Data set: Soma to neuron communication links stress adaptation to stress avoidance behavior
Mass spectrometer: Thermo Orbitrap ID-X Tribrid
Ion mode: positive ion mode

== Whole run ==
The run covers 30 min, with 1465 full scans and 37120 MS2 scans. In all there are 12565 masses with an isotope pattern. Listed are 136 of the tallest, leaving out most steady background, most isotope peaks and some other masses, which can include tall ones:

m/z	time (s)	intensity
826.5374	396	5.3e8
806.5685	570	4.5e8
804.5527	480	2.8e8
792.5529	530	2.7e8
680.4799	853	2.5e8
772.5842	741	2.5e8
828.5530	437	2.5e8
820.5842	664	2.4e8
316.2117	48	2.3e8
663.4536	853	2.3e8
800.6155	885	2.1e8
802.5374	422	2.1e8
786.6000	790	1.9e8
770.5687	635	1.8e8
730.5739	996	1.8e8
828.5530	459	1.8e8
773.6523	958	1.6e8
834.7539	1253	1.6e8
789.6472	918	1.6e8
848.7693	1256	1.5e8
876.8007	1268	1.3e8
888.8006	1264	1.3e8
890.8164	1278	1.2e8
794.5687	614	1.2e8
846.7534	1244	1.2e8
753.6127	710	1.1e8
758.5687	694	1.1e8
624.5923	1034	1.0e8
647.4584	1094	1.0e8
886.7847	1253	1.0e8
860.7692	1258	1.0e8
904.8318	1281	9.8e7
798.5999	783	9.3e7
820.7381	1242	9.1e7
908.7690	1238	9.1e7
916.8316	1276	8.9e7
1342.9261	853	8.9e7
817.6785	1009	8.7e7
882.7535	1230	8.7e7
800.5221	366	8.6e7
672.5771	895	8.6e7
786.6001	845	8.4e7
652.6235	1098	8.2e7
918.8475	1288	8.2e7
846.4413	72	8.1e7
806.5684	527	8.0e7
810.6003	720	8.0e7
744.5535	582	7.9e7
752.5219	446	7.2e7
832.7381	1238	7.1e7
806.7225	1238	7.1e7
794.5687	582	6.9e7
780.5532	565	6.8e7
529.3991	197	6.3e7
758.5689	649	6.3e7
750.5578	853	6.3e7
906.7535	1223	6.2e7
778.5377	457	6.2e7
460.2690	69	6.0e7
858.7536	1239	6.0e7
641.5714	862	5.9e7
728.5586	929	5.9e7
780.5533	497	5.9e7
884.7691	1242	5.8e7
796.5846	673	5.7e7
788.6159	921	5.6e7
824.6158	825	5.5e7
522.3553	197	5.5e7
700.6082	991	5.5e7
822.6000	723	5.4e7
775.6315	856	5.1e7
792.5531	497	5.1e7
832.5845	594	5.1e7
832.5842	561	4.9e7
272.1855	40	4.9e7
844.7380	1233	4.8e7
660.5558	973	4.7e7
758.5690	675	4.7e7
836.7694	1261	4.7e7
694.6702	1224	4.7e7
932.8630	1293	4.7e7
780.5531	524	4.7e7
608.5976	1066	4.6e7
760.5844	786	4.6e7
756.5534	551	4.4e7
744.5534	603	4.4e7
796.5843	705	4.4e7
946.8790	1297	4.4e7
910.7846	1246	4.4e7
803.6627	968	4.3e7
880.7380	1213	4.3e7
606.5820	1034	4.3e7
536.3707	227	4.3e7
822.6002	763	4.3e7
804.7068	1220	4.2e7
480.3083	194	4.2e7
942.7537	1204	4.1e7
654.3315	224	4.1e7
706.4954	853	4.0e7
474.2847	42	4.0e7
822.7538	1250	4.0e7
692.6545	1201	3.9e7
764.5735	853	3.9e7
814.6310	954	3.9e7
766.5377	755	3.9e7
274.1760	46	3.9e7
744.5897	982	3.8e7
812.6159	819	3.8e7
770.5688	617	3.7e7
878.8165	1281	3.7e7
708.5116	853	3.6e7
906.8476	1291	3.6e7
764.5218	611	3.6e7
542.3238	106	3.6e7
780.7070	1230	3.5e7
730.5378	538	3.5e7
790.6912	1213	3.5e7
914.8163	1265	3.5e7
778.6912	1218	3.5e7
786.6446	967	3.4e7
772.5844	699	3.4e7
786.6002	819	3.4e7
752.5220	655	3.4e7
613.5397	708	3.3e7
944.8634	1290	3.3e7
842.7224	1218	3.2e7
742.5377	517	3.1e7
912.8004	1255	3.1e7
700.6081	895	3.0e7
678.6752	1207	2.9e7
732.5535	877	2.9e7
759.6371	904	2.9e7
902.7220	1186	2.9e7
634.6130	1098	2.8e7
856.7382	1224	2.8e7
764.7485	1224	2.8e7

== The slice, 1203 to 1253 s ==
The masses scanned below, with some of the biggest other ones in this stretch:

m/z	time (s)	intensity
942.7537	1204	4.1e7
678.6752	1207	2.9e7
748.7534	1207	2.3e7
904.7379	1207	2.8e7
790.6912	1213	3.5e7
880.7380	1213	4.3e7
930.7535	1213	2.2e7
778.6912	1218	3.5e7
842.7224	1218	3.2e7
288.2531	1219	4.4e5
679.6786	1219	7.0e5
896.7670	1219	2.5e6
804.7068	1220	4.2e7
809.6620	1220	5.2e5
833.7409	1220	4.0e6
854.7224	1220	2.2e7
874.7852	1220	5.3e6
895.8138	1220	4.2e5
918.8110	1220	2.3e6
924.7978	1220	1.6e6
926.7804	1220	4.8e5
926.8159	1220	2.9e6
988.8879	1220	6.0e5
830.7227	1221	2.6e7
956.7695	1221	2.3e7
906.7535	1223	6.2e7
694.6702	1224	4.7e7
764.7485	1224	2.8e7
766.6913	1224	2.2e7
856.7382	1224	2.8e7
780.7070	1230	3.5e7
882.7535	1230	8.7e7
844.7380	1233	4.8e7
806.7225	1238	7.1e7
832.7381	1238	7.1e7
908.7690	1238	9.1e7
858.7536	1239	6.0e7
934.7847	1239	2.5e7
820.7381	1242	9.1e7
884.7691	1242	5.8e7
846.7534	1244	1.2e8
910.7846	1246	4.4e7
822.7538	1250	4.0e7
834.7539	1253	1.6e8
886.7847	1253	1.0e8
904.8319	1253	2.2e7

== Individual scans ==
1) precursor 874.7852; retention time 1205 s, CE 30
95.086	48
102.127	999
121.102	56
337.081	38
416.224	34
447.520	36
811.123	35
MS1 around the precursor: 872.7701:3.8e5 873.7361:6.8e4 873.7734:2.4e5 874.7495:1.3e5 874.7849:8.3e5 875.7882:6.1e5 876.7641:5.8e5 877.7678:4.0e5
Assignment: The ion is C55H104NO6+. Class: Glycerolipids.
Peak formulas, by exact mass:
- 95.086: C7H11+
- 121.102: C9H13+

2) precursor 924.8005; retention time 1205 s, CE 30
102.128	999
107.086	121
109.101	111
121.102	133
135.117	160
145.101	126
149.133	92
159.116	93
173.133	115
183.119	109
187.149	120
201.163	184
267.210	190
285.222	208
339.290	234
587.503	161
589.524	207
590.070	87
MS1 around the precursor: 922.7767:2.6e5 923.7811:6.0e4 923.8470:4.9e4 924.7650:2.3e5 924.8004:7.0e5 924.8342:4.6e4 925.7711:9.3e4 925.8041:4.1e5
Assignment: The ion is C59H106NO6+. Class: Glycerolipids.
Peak formulas, by exact mass:
- 107.086: C8H11+
- 109.101: C8H13+
- 121.102: C9H13+
- 135.117: C10H15+
- 145.101: C11H13+
- 149.133: C11H17+
- 159.116: C12H15+
- 173.133: C13H17+
- 187.149: C14H19+
- 201.163: C15H21+
- 267.210: C20H27+
- 587.503: C38H67O4+

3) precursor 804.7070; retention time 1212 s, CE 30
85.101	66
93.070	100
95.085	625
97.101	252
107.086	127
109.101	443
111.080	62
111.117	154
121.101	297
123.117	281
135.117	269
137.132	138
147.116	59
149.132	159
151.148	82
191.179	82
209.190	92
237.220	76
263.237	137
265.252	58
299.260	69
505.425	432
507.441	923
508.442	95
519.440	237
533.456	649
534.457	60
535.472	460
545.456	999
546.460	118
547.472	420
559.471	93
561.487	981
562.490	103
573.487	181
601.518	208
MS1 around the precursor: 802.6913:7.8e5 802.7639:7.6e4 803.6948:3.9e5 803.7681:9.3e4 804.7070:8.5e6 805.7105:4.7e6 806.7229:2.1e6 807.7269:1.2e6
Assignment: Lipid: TG 47:3 (C50H90O6, [M+NH4]+). Sum composition; the individual chains are not resolved.
Peak formulas, by exact mass:
- 85.101: C6H13+
- 93.070: C7H9+
- 95.085: C7H11+
- 97.101: C7H13+
- 107.086: C8H11+
- 109.101: C8H13+
- 111.080: C7H11O+
- 111.117: C8H15+
- 121.101: C9H13+
- 123.117: C9H15+
- 135.117: C10H15+
- 137.132: C10H17+
- 147.116: C11H15+
- 149.132: C11H17+
- 151.148: C11H19+
- 191.179: C14H23+
- 209.190: C14H25O+
- 237.220: C16H29O+
- 263.237: C18H31O+
- 265.252: C18H33O+
- 505.425: C32H57O4+
- 507.441: C32H59O4+
- 519.440: C33H59O4+
- 533.456: C34H61O4+
- 535.472: C34H63O4+
- 545.456: C35H61O4+
- 547.472: C35H63O4+
- 559.471: C36H63O4+
- 561.487: C36H65O4+
- 573.487: C37H65O4+
- 601.518: C39H69O4+

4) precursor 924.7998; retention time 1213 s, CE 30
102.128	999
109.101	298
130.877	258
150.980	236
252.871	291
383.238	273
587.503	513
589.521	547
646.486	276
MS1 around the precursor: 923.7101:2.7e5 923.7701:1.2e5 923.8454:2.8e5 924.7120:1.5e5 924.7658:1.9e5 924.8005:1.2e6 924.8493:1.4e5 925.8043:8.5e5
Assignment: Ion formula probably C59H106NO6+. Class: Glycerolipids.
Peak formulas, by exact mass:
- 109.101: C8H13+
- 587.503: C38H67O4+
- 589.521: C41H67NO+•

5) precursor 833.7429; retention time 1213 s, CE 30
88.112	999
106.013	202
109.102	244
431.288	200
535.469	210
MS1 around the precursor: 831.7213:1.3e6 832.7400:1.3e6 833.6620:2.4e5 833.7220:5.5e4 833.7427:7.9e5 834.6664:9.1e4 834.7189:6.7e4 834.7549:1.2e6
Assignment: Ion formula probably C52H98NO6+. Class: Glycerolipids. What was isolated is the M+1 isotope of that ion.

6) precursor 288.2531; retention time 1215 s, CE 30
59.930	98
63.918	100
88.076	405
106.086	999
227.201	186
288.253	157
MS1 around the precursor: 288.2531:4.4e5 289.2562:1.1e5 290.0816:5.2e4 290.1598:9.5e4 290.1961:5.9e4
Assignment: [M+H]+ of C16H33NO3: Lauryl diethanolamide, CCCCCCCCCCCC(=O)N(CCO)CCO, or an isomer much like it. Class: Fatty Acyls.
Ranked candidates for C16H33NO3 [M+H]+:
- Lauryl diethanolamide, CCCCCCCCCCCC(=O)N(CCO)CCO: 16%
- something else: 84%
Peak formulas, by exact mass:
- 88.076: C4H10NO+
- 106.086: C4H12NO2+ (C12H22O lost)
- 227.201: C14H27O2+ (C2H7NO lost)
- 288.253: precursor

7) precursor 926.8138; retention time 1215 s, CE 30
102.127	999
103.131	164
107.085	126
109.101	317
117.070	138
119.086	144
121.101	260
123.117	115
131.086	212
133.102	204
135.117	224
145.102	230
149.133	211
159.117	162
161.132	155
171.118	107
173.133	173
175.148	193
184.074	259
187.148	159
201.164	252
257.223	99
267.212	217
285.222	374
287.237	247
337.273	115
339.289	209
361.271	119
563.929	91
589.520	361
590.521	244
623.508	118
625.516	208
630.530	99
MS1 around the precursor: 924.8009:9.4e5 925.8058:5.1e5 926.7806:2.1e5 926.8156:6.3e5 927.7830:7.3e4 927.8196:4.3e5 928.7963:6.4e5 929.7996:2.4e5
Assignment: Ion formula probably C59H108NO6+. A better scan would help confirm this.
Peak formulas, by exact mass:
- 107.085: C8H11+
- 109.101: C8H13+
- 117.070: C9H9+
- 119.086: C9H11+
- 121.101: C9H13+
- 123.117: C9H15+
- 131.086: C10H11+
- 133.102: C10H13+
- 135.117: C10H15+
- 145.102: C11H13+
- 149.133: C11H17+
- 159.117: C12H15+
- 161.132: C12H17+
- 173.133: C13H17+
- 175.148: C13H19+
- 187.148: C14H19+
- 201.164: C15H21+
- 287.237: C20H31O+
- 337.273: C21H37O3+
- 339.289: C21H39O3+

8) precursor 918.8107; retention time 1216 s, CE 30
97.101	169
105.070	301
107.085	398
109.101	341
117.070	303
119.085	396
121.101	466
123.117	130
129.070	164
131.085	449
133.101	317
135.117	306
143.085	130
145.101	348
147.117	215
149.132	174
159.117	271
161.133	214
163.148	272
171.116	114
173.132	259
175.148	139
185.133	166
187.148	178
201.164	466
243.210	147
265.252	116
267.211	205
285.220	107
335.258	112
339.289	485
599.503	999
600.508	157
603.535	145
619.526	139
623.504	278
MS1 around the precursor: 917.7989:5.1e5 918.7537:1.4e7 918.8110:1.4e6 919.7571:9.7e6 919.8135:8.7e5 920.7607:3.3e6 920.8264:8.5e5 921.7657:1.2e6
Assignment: By mass alone: 173.132 C13H17+, 171.116 C13H15+, 163.148 C12H19+, 161.133 C12H17+, 159.117 C12H15+, 149.132 C11H17+, 147.117 C11H15+, 145.101 C11H13+, 143.085 C11H11+, 135.117 C10H15+, 133.101 C10H13+, 131.085 C10H11+, 129.070 C10H9+, 123.117 C9H15+, 121.101 C9H13+, 119.085 C9H11+, 117.070 C9H9+, 109.101 C8H13+, 107.085 C8H11+, 105.070 C8H9+, 97.101 C7H13+. No confident formula. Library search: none. The spectrum may be mixed.

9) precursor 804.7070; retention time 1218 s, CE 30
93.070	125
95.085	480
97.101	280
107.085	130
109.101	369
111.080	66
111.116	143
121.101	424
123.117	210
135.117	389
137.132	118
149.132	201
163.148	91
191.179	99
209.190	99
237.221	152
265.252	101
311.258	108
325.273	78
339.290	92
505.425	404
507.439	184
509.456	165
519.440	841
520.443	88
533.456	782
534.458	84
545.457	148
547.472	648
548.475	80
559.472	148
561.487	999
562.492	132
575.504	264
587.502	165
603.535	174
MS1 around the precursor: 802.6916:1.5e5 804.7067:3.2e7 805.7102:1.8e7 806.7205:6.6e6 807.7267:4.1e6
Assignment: triacylglycerol; TG 47:3; C50H90O6; [M+NH4]+. Only the total of carbons and double bonds is known.
Peak formulas, by exact mass:
- 93.070: C7H9+
- 95.085: C7H11+
- 97.101: C7H13+
- 107.085: C8H11+
- 109.101: C8H13+
- 111.080: C7H11O+
- 111.116: C8H15+
- 121.101: C9H13+
- 123.117: C9H15+
- 135.117: C10H15+
- 137.132: C10H17+
- 149.132: C11H17+
- 163.148: C12H19+
- 191.179: C14H23+
- 209.190: C14H25O+
- 237.221: C16H29O+
- 265.252: C18H33O+
- 311.258: C19H35O3+
- 325.273: C20H37O3+
- 339.290: C21H39O3+
- 505.425: C32H57O4+
- 507.439: C32H59O4+
- 509.456: C32H61O4+
- 519.440: C33H59O4+
- 533.456: C34H61O4+
- 547.472: C35H63O4+
- 559.472: C36H63O4+
- 561.487: C36H65O4+
- 575.504: C37H67O4+
- 587.502: C38H67O4+
- 603.535: C39H71O4+

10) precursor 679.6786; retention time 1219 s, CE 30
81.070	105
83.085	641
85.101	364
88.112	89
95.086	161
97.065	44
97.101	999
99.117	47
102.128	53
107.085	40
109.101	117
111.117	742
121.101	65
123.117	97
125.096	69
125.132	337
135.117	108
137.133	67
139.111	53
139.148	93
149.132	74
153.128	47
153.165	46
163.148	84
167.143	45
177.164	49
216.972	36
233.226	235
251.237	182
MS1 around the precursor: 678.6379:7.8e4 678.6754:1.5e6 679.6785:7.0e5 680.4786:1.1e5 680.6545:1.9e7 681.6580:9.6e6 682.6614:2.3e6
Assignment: The ion is C44H88NO3+. What was isolated is the M+1 isotope of that ion.

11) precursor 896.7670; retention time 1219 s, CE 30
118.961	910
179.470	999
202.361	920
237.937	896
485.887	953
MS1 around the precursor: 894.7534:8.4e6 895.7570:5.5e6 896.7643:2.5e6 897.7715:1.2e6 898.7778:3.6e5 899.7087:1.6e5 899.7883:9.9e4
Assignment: The ion is C55H103NNaO6+. This ion alone may not settle the call. Some main peaks are unassigned, so the spectrum may be mixed.

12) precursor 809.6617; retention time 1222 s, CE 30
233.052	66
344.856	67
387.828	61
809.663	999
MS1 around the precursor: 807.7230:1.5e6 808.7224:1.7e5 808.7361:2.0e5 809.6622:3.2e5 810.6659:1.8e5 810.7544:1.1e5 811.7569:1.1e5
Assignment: Comes out with scan 3, and together they fit one molecule, C50H90O6, as [M+NH4]+ there and [M+Na]+ here. So this ion is probably C50H90NaO6+.

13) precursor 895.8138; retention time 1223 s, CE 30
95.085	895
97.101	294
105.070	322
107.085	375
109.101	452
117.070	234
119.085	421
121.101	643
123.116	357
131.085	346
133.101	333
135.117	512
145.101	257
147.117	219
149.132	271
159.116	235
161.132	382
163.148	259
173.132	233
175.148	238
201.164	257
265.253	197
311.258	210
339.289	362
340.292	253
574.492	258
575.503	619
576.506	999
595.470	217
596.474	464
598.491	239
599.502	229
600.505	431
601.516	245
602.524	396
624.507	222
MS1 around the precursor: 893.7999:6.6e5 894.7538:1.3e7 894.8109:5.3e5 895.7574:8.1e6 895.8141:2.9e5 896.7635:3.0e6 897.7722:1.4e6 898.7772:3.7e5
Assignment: By mass alone: 173.132 C13H17+, 163.148 C12H19+, 161.132 C12H17+, 159.116 C12H15+, 149.132 C11H17+, 147.117 C11H15+, 145.101 C11H13+, 135.117 C10H15+, 133.101 C10H13+, 131.085 C10H11+, 123.116 C9H15+, 121.101 C9H13+, 119.085 C9H11+, 117.070 C9H9+, 109.101 C8H13+, 107.085 C8H11+, 105.070 C8H9+, 97.101 C7H13+, 95.085 C7H11+. No confident formula. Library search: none. The spectrum may be mixed.

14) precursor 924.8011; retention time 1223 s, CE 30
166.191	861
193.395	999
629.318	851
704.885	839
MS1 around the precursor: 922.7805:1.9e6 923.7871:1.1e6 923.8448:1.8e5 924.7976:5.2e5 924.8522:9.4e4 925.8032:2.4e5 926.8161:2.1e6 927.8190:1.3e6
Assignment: Ion formula probably C59H106NO6+. Some main peaks are unassigned, so the spectrum may be mixed.

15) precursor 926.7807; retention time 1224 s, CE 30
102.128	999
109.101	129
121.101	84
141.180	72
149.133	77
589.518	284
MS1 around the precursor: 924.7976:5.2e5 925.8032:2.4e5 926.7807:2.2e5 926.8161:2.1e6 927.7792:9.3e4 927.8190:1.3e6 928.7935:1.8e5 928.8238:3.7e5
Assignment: The ion is C56H105NNaO7+. This ion alone may not settle the call.
Peak formulas, by exact mass:
- 102.128: C6H16N+
- 109.101: C8H13+
- 121.101: C9H13+
- 589.518: C38H69O4+

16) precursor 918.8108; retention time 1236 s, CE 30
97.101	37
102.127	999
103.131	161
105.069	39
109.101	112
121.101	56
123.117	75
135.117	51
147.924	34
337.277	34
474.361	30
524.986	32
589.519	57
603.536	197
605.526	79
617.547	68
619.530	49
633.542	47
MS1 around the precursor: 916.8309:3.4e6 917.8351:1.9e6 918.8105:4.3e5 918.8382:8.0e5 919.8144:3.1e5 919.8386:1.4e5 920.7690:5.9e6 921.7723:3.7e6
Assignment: The ion is C57H108NO7+. Class: Glycerolipids.
Peak formulas, by exact mass:
- 109.101: C8H13+
- 121.101: C9H13+
- 123.117: C9H15+
- 135.117: C10H15+
- 589.519: C38H69O4+
- 617.547: C40H73O4+
- 633.542: C40H73O5+

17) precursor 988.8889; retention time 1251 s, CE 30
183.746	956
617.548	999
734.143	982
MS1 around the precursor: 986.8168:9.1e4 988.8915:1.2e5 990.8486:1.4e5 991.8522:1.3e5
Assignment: Ion formula probably C62H118NO7+. This ion alone may not settle the call. Some main peaks are unassigned, so the spectrum may be mixed.

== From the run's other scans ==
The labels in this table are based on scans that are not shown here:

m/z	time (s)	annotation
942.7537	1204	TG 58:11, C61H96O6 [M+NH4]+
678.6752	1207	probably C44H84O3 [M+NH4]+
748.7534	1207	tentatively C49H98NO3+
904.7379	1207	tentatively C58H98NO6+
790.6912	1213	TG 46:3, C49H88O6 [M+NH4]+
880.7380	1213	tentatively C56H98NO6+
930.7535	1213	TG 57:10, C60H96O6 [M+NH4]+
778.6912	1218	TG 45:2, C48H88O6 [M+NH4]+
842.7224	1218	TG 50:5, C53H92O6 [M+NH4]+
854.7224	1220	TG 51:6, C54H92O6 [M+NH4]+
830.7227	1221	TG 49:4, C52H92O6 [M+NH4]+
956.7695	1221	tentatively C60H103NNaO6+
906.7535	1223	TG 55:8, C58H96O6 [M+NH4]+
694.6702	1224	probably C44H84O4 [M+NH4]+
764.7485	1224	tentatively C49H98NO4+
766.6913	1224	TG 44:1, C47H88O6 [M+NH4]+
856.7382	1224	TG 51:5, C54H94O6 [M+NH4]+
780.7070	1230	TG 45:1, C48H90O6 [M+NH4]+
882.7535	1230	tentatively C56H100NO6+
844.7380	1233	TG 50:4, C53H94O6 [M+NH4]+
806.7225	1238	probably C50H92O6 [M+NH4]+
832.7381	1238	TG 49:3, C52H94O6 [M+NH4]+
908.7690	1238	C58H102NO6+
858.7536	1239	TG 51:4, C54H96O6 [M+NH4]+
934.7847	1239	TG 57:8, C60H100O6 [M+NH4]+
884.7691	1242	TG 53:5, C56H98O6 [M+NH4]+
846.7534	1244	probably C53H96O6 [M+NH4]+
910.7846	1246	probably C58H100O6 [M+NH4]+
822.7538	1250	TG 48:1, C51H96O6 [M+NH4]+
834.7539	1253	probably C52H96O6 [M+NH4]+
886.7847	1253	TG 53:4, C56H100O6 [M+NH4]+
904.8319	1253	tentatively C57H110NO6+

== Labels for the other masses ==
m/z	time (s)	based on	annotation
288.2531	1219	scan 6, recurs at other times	Lauryl diethanolamide or an isomer, C16H33NO3 [M+H]+, usually a lab contaminant (perhaps background, or a peak's tail)
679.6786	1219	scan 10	perhaps an isotope peak of C44H88NO3+
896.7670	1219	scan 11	probably C55H103NNaO6+ (the spectrum may be mixed)
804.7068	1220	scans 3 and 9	TG 47:3, C50H90O6 [M+NH4]+
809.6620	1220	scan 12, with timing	probably [M+Na]+ of the molecule that gives 804.7068 (TG 47:3)
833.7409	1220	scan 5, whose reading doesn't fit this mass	unknown
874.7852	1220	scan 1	C55H104NO6+
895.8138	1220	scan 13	unknown
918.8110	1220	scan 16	C57H108NO7+
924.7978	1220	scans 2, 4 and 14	C59H106NO6+
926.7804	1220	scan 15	probably C56H105NNaO7+
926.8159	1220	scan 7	tentatively C59H108NO6+
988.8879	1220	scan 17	tentatively C62H118NO7+ (the spectrum may be mixed)
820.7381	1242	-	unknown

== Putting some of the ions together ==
- At 1220 s, 2 masses probably come from one molecule, TG 47:3 (C50H90O6): 804.7068 [M+NH4]+ and 809.6620 [M+Na]+.